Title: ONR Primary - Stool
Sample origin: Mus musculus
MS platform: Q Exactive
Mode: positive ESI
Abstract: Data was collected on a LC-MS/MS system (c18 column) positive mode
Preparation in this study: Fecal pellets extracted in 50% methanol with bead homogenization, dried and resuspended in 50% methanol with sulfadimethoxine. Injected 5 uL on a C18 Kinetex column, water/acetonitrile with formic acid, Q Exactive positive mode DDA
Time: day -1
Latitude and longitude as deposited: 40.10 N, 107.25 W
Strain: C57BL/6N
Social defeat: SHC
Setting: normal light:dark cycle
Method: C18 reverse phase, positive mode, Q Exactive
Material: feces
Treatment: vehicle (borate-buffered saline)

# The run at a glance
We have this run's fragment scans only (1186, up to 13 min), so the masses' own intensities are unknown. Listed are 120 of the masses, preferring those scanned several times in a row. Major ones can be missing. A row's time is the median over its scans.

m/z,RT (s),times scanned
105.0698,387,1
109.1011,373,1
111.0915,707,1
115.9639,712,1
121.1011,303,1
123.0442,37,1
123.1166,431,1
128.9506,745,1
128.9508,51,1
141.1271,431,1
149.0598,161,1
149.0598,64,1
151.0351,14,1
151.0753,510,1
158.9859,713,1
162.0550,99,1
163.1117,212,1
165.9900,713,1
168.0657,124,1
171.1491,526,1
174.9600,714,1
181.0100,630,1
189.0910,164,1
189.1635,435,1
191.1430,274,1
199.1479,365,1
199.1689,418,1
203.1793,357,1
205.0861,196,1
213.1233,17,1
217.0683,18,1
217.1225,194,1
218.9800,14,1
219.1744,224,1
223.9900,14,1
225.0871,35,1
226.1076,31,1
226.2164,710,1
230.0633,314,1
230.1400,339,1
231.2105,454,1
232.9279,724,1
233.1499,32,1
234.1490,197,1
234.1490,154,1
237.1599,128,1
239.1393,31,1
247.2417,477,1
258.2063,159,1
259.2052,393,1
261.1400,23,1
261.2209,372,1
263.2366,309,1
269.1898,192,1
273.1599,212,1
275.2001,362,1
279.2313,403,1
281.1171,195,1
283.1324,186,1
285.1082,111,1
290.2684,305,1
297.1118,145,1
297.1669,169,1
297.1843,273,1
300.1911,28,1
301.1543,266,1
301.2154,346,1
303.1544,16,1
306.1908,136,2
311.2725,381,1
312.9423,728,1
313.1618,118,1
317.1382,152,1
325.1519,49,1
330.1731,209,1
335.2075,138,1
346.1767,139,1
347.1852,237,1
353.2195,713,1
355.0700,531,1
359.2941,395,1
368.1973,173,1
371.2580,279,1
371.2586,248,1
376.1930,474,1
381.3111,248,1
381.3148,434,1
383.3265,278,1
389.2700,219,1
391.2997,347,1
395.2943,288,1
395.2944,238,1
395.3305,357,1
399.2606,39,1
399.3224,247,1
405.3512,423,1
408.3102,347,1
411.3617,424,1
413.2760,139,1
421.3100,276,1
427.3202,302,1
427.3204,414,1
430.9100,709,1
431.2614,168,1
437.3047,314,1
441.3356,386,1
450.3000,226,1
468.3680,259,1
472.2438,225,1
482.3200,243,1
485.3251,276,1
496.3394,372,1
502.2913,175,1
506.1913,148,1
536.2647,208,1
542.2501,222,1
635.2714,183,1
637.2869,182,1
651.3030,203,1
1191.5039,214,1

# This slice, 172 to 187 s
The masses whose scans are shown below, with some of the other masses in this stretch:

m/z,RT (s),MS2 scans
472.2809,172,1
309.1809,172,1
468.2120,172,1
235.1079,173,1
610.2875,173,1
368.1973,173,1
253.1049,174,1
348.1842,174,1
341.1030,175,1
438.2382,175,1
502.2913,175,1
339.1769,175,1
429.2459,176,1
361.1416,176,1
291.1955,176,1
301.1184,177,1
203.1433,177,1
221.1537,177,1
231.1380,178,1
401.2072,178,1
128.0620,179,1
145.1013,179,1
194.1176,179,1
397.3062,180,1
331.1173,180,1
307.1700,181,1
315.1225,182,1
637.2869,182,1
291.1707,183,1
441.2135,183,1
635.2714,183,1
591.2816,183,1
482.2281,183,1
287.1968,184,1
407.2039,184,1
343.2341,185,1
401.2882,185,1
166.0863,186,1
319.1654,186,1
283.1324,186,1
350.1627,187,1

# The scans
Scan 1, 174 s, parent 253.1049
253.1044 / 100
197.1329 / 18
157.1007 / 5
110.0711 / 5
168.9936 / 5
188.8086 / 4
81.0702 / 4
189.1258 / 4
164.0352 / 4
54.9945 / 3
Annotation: Formula candidates: C17H17S+ 0.10. Small ions: 110.0711 C5H8N3+, 81.0702 C6H9+.

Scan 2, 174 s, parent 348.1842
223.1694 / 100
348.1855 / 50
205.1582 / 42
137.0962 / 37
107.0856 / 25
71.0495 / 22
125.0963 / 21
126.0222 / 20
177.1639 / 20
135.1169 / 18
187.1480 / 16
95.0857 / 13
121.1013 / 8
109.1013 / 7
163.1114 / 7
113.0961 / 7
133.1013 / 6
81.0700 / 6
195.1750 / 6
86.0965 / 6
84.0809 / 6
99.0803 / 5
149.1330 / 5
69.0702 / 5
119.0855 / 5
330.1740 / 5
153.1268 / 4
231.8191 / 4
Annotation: C16H30NO5S+; most likely C16H29NO5S as [M+H]+. No structure assigned.
Peak formulas, by exact mass: 69.0702 C5H9+; 71.0495 C4H7O+; 81.0700 C6H9+; 84.0809 C5H10N+; 86.0965 C5H12N+; 95.0857 C7H11+; 99.0803 C6H11O+; 107.0856 C8H11+; 109.1013 C8H13+; 113.0961 C7H13O+; 119.0855 C9H11+; 121.1013 C9H13+; 125.0963 C8H13O+; 126.0222 C2H8NO3S+; 133.1013 C10H13+; 135.1169 C10H15+; 137.0962 C9H13O+; 149.1330 C11H17+ (loss of C5H13NO5S); 153.1268 C10H17O+ (loss of C6H13NO4S); 163.1114 C11H15O+; 177.1639 C13H21+ (loss of C3H9NO5S); 187.1480 C14H19+; 195.1750 C13H23O+ (loss of C3H7NO4S); 205.1582 C14H21O+; 223.1694 C14H23O2+ (loss of C2H7NO3S); 330.1740 C16H28NO4S+ (loss of H2O); 348.1855 precursor

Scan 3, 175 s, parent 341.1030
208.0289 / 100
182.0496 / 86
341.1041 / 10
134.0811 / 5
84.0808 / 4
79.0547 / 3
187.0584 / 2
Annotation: Small ions: 134.0811 C5H12NO3+.

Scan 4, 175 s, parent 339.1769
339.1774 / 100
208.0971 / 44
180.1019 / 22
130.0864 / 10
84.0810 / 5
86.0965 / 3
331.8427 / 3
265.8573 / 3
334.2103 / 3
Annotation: Small ions: 130.0864 C6H12NO2+, 86.0965 C5H12N+, 84.0810 C5H10N+.

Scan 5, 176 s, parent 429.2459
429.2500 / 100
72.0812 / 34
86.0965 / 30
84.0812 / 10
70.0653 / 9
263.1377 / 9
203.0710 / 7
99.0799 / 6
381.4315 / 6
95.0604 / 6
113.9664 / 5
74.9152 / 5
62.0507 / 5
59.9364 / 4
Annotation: Small ions: 95.0604 C5H7N2+, 86.0965 C5H12N+, 84.0812 C5H10N+, 72.0812 C4H10N+, 70.0653 C4H8N+.

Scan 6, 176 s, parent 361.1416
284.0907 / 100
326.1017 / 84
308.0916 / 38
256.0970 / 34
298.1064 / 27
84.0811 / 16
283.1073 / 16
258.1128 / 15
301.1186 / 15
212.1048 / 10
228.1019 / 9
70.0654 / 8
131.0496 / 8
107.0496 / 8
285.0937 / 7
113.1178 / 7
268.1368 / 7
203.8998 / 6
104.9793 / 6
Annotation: Small ions: 107.0496 C7H7O+, 84.0811 C5H10N+, 70.0654 C4H8N+.

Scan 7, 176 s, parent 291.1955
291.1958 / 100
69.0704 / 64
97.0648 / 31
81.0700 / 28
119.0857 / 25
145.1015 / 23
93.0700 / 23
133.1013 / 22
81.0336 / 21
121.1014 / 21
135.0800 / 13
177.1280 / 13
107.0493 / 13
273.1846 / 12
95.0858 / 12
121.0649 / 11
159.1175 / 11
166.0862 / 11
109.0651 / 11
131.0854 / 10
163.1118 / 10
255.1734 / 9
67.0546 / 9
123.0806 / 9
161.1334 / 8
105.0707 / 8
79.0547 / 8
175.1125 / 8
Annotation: Neutral losses: H2O to 273.1846. Small ions: 163.1118 C11H15O+, 159.1175 C12H15+, 145.1015 C11H13+, 133.1013 C10H13+, 131.0854 C10H11+, 123.0806 C8H11O+, 121.1014 C9H13+, 121.0649 C8H9O+, 119.0857 C9H11+, 109.0651 C7H9O+, 107.0493 C7H7O+, 97.0648 C6H9O+, 95.0858 C7H11+, 93.0700 C7H9+, 81.0700 C6H9+, 81.0336 C5H5O+, 79.0547 C6H7+, 69.0704 C5H9+, 67.0546 C5H7+.

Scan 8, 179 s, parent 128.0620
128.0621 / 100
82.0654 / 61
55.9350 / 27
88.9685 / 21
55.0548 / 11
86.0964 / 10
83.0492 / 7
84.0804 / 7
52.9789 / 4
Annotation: Likely inorganic or metal-containing ion. This scan alone may not settle the call.

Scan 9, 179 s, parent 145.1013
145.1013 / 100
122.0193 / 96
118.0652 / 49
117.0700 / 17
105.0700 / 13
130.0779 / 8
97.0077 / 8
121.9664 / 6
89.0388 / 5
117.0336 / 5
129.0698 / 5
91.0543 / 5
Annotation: Composition C11H13+; not identified further. This scan alone may not settle the call.

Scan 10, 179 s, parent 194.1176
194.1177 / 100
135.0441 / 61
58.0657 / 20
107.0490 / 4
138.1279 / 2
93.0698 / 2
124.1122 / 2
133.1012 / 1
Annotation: Tentatively (4-carboxyphenyl)methyl-trimethylazanium, C[N+](C)(C)Cc1ccc(C(=O)O)cc1 (C11H16NO2, [M]+).
Peak formulas, by exact mass: 58.0657 C3H8N+ (loss of C8H8O2); 107.0490 C7H7O+ (loss of C4H9NO); 135.0441 C8H7O2+ (loss of C3H9N); 194.1177 precursor
Chance of each structure for C11H16NO2 [M]+: (4-carboxyphenyl)methyl-trimethylazanium, C[N+](C)(C)Cc1ccc(C(=O)O)cc1, p=57%; (3-carboxyphenyl)methyl-trimethylazanium, C[N+](C)(C)Cc1cccc(C(=O)O)c1, p=6%; other, p=37%

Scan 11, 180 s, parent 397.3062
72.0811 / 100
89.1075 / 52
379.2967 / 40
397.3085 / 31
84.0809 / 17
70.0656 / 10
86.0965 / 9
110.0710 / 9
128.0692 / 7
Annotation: C22H41N2O4+; most likely C22H40N2O4 as [M+H]+. No structure assigned.
Peak formulas, by exact mass: 70.0656 C4H8N+; 72.0811 C4H10N+; 84.0809 C5H10N+; 86.0965 C5H12N+; 89.1075 C4H13N2+; 379.2967 C22H39N2O3+ (loss of H2O); 397.3085 precursor

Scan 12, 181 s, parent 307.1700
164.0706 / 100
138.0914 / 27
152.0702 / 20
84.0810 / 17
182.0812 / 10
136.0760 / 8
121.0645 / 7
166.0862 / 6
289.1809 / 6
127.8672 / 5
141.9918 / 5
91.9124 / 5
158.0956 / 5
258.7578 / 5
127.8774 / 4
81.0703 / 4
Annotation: Small ions: 84.0810 C5H10N+.

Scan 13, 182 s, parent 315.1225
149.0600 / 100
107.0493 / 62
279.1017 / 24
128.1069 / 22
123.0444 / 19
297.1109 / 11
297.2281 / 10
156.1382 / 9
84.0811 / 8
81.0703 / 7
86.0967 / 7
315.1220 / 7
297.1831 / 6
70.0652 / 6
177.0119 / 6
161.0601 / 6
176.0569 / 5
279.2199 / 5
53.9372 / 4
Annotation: C18H19O5+; most likely C18H18O5 as [M+H]+. No structure assigned. Class: Furanoid lignans.
Peak formulas, by exact mass: 81.0703 C6H9+; 107.0493 C7H7O+; 123.0444 C7H7O2+ (loss of C11H12O3); 149.0600 C9H9O2+ (loss of C9H10O3); 161.0601 C10H9O2+ (loss of C8H10O3); 279.1017 C18H15O3+ (loss of 2 H2O); 315.1220 precursor
Chance of each structure for C18H18O5 [M+H]+: 4-Hydroxyenterolactone, O=C1OCC(Cc2cccc(O)c2)C1Cc1ccc(O)c(O)c1, p=23%; 4'-Hydroxyenterolactone, O=C1OCC(Cc2ccc(O)c(O)c2)C1Cc1cccc(O)c1, p=20%; 5-Hydroxyenterolactone, O=C1OCC(Cc2cccc(O)c2)C1Cc1cc(O)cc(O)c1, p=6%; 2'-Hydroxyenterolactone, O=C1OCC(Cc2cccc(O)c2O)C1Cc1cccc(O)c1, p=5%; other, p=46%

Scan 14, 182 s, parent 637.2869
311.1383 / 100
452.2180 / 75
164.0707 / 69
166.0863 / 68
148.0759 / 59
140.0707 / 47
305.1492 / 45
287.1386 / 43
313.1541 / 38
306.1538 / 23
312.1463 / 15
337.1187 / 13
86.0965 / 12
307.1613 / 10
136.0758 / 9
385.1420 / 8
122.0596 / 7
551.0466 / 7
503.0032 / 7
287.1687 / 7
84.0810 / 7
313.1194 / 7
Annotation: Best ion formula, uncertain: C33H41N4O9+.
Peak formulas, by exact mass: 84.0810 C5H10N+; 86.0965 C5H12N+; 122.0596 C7H8NO+; 136.0758 C8H10NO+; 140.0707 C7H10NO2+; 148.0759 C9H10NO+; 164.0707 C9H10NO2+; 166.0863 C9H12NO2+; 287.1386 C16H19N2O3+; 305.1492 C16H21N2O4+; 307.1613 C11H23N4O6+; 311.1383 C18H19N2O3+; 312.1463 C18H20N2O3+•; 313.1194 C17H17N2O4+; 313.1541 C18H21N2O3+; 337.1187 C19H17N2O4+; 452.2180 C25H30N3O5+ (loss of C8H11NO4)

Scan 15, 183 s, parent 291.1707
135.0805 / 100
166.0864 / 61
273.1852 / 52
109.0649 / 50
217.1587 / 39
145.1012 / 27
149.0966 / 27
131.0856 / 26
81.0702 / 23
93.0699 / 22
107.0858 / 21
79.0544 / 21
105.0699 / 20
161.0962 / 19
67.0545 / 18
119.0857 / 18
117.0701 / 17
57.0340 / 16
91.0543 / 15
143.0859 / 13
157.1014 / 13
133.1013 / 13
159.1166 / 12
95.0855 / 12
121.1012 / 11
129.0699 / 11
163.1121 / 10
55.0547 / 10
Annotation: Best ion formula, uncertain: C16H23N2O3+.
Peak formulas, by exact mass: 55.0547 C4H7+; 57.0340 C3H5O+; 67.0545 C5H7+; 79.0544 C6H7+; 81.0702 C6H9+; 91.0543 C7H7+; 93.0699 C7H9+ (loss of C9H14N2O3); 95.0855 C7H11+ (loss of C9H12N2O3); 105.0699 C8H9+ (loss of C8H14N2O3); 107.0858 C8H11+ (loss of C8H12N2O3); 109.0649 C7H9O+ (loss of C9H14N2O2); 117.0701 C9H9+ (loss of C7H14N2O3); 119.0857 C9H11+ (loss of C7H12N2O3); 121.1012 C9H13+ (loss of C7H10N2O3); 129.0699 C10H9+ (loss of C6H14N2O3); 131.0856 C10H11+ (loss of C6H12N2O3); 133.1013 C10H13+ (loss of C6H10N2O3); 135.0805 C9H11O+ (loss of C7H12N2O2); 143.0859 C11H11+ (loss of C5H12N2O3); 145.1012 C11H13+ (loss of C5H10N2O3); 149.0966 C10H13O+ (loss of C6H10N2O2); 157.1014 C12H13+ (loss of C4H10N2O3); 159.1166 C12H15+ (loss of C4H8N2O3); 161.0962 C11H13O+ (loss of C5H10N2O2); 163.1121 C11H15O+ (loss of C5H8N2O2); 166.0864 C9H12NO2+ (loss of C7H11NO); 217.1587 C15H21O+ (loss of CH2N2O2)

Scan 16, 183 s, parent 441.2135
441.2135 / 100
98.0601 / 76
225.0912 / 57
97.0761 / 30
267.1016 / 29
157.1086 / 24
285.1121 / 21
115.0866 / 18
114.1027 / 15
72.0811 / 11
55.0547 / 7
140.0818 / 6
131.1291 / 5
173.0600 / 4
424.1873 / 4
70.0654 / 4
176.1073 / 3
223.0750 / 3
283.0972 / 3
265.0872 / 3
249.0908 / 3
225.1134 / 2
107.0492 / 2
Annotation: C23H29N4O5+; most likely C23H28N4O5 as [M+H]+. No structure assigned.
Peak formulas, by exact mass: 55.0547 C4H7+; 70.0654 C4H8N+; 72.0811 C4H10N+; 97.0761 C5H9N2+; 98.0601 C5H8NO+; 114.1027 C5H12N3+; 115.0866 C5H11N2O+; 131.1291 C5H15N4+; 140.0818 C6H10N3O+; 157.1086 C6H13N4O+; 173.0600 C11H9O2+; 176.1073 C11H14NO+; 223.0750 C15H11O2+; 225.0912 C15H13O2+; 249.0908 C17H13O2+ (loss of C6H16N4O3); 267.1016 C17H15O3+ (loss of C6H14N4O2); 283.0972 C17H15O4+ (loss of C6H14N4O); 285.1121 C17H17O4+ (loss of C6H12N4O); 424.1873 C23H26N3O5+ (loss of NH3); 441.2135 precursor
Chance of each structure for C23H28N4O5 [M+H]+: N=C(N)NCCCCNC(=O)C1c2cc(CCC(=O)O)ccc2OC1c1ccc(O)cc1 (in silico), p=13%; N=C(N)NCCCCNC(=O)C1C(c2ccc(O)cc2)C(C(=O)O)C1c1ccc(O)cc1 (in silico), p=3%; other, p=84%

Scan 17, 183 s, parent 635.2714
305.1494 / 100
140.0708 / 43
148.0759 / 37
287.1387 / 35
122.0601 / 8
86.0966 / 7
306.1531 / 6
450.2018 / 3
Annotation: Small ions: 140.0708 C7H10NO2+, 122.0601 C7H8NO+, 86.0966 C5H12N+.

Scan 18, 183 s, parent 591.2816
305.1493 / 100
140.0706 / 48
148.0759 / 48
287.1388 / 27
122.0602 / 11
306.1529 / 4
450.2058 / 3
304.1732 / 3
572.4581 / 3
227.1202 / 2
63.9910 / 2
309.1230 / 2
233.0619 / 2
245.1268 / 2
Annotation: Best ion formula, uncertain: C32H39N4O7+.
Peak formulas, by exact mass: 122.0602 C7H8NO+; 140.0706 C7H10NO2+; 148.0759 C9H10NO+; 287.1388 C16H19N2O3+; 305.1493 C16H21N2O4+

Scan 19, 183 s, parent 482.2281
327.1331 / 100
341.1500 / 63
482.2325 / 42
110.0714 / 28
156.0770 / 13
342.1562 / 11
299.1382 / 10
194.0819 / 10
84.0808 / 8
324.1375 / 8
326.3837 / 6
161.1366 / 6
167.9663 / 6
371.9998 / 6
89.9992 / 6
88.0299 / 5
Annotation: Formula candidates: C26H32N3O6+ 0.59. Top candidate: [M+H]+ of C26H31N3O6. Under C26H32N3O6+: peaks explained: 341.1500 C19H21N2O4+, 327.1331 C18H19N2O4+, 324.1375 C23H18NO+, 299.1382 C17H19N2O3+, 194.0819 C10H12NO3+, 156.0770 C6H10N3O2+, 110.0714 C5H8N3+, 84.0808 C5H10N+.

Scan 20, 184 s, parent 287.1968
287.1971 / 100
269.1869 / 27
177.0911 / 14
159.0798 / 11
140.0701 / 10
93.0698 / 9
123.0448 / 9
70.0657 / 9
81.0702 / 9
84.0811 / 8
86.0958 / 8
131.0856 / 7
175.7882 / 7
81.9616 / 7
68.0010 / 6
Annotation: Composition C14H27N2O4+; not identified further. This scan alone may not settle the call.
Peak formulas, by exact mass: 68.0010 C2N2O+•; 70.0657 C4H8N+; 81.0702 C6H9+; 84.0811 C5H10N+; 86.0958 C5H12N+; 93.0698 C7H9+ (loss of C7H18N2O4); 123.0448 C7H7O2+; 131.0856 C10H11+; 140.0701 C7H10NO2+ (loss of C7H17NO2); 159.0798 C11H11O+; 177.0911 C11H13O2+; 269.1869 C14H25N2O3+ (loss of H2O); 287.1971 precursor

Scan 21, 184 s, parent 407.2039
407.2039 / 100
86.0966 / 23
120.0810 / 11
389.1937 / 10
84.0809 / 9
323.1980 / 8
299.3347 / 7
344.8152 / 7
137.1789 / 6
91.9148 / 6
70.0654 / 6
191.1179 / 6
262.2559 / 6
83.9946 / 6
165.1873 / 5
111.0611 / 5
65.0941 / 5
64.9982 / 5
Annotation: Neutral losses: H2O to 389.1937. Small ions: 120.0810 C8H10N+, 86.0966 C5H12N+, 84.0809 C5H10N+, 70.0654 C4H8N+.

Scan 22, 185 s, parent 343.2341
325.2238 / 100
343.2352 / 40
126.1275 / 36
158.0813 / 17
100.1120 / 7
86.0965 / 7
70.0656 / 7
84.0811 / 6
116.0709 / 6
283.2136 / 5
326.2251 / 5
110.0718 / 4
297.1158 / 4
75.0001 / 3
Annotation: Best ion formula, uncertain: C16H31N4O4+. This scan alone may not settle the call.
Peak formulas, by exact mass: 70.0656 C4H8N+; 84.0811 C5H10N+; 86.0965 C5H12N+; 100.1120 C6H14N+; 110.0718 C5H8N3+; 116.0709 C5H10NO2+; 126.1275 C8H16N+; 158.0813 C7H12NO3+ (loss of C9H19N3O); 283.2136 C14H27N4O2+ (loss of C2H4O2); 325.2238 C16H29N4O3+ (loss of H2O); 343.2352 precursor

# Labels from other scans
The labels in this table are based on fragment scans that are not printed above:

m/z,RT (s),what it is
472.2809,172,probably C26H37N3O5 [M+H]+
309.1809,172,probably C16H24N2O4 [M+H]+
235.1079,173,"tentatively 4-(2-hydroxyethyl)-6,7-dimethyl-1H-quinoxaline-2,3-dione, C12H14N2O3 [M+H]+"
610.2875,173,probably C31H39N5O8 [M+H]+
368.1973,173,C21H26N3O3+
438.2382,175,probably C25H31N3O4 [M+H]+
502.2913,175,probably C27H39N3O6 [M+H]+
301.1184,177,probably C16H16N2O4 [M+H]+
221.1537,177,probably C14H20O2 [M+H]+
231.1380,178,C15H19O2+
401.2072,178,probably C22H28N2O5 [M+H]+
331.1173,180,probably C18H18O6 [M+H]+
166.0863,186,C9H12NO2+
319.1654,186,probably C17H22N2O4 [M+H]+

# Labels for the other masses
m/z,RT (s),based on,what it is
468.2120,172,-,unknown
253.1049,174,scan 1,unknown
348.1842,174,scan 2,probably C16H29NO5S [M+H]+
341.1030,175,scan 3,unknown
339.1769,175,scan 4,unknown
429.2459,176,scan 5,unknown
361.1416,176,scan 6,unknown
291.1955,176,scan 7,unknown
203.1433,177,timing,probably [M+H-H2O]+ of the molecule that gives 221.1537 (C14H20O2)
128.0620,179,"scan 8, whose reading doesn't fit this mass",unknown
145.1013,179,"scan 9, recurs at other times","probably C11H13+ (perhaps background, or a peak's tail)"
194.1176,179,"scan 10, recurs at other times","tentatively (4-carboxyphenyl)methyl-trimethylazanium, C11H16NO2 [M]+, usually a lab contaminant (perhaps background, or a peak's tail)"
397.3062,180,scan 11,probably C22H40N2O4 [M+H]+
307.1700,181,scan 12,unknown
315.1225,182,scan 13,probably C18H18O5 [M+H]+
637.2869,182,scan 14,tentatively C33H41N4O9+
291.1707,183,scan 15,tentatively C16H23N2O3+
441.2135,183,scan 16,probably C23H28N4O5 [M+H]+
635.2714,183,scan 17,unknown
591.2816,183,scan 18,tentatively C32H39N4O7+
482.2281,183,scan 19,unknown
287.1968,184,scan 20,probably C14H27N2O4+
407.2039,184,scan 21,unknown
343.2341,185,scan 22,tentatively C16H31N4O4+
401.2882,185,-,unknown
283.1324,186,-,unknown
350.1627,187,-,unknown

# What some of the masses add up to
- At 177 s, 2 masses probably come from one molecule, C14H20O2: 221.1537 [M+H]+ and 203.1433 [M+H-H2O]+.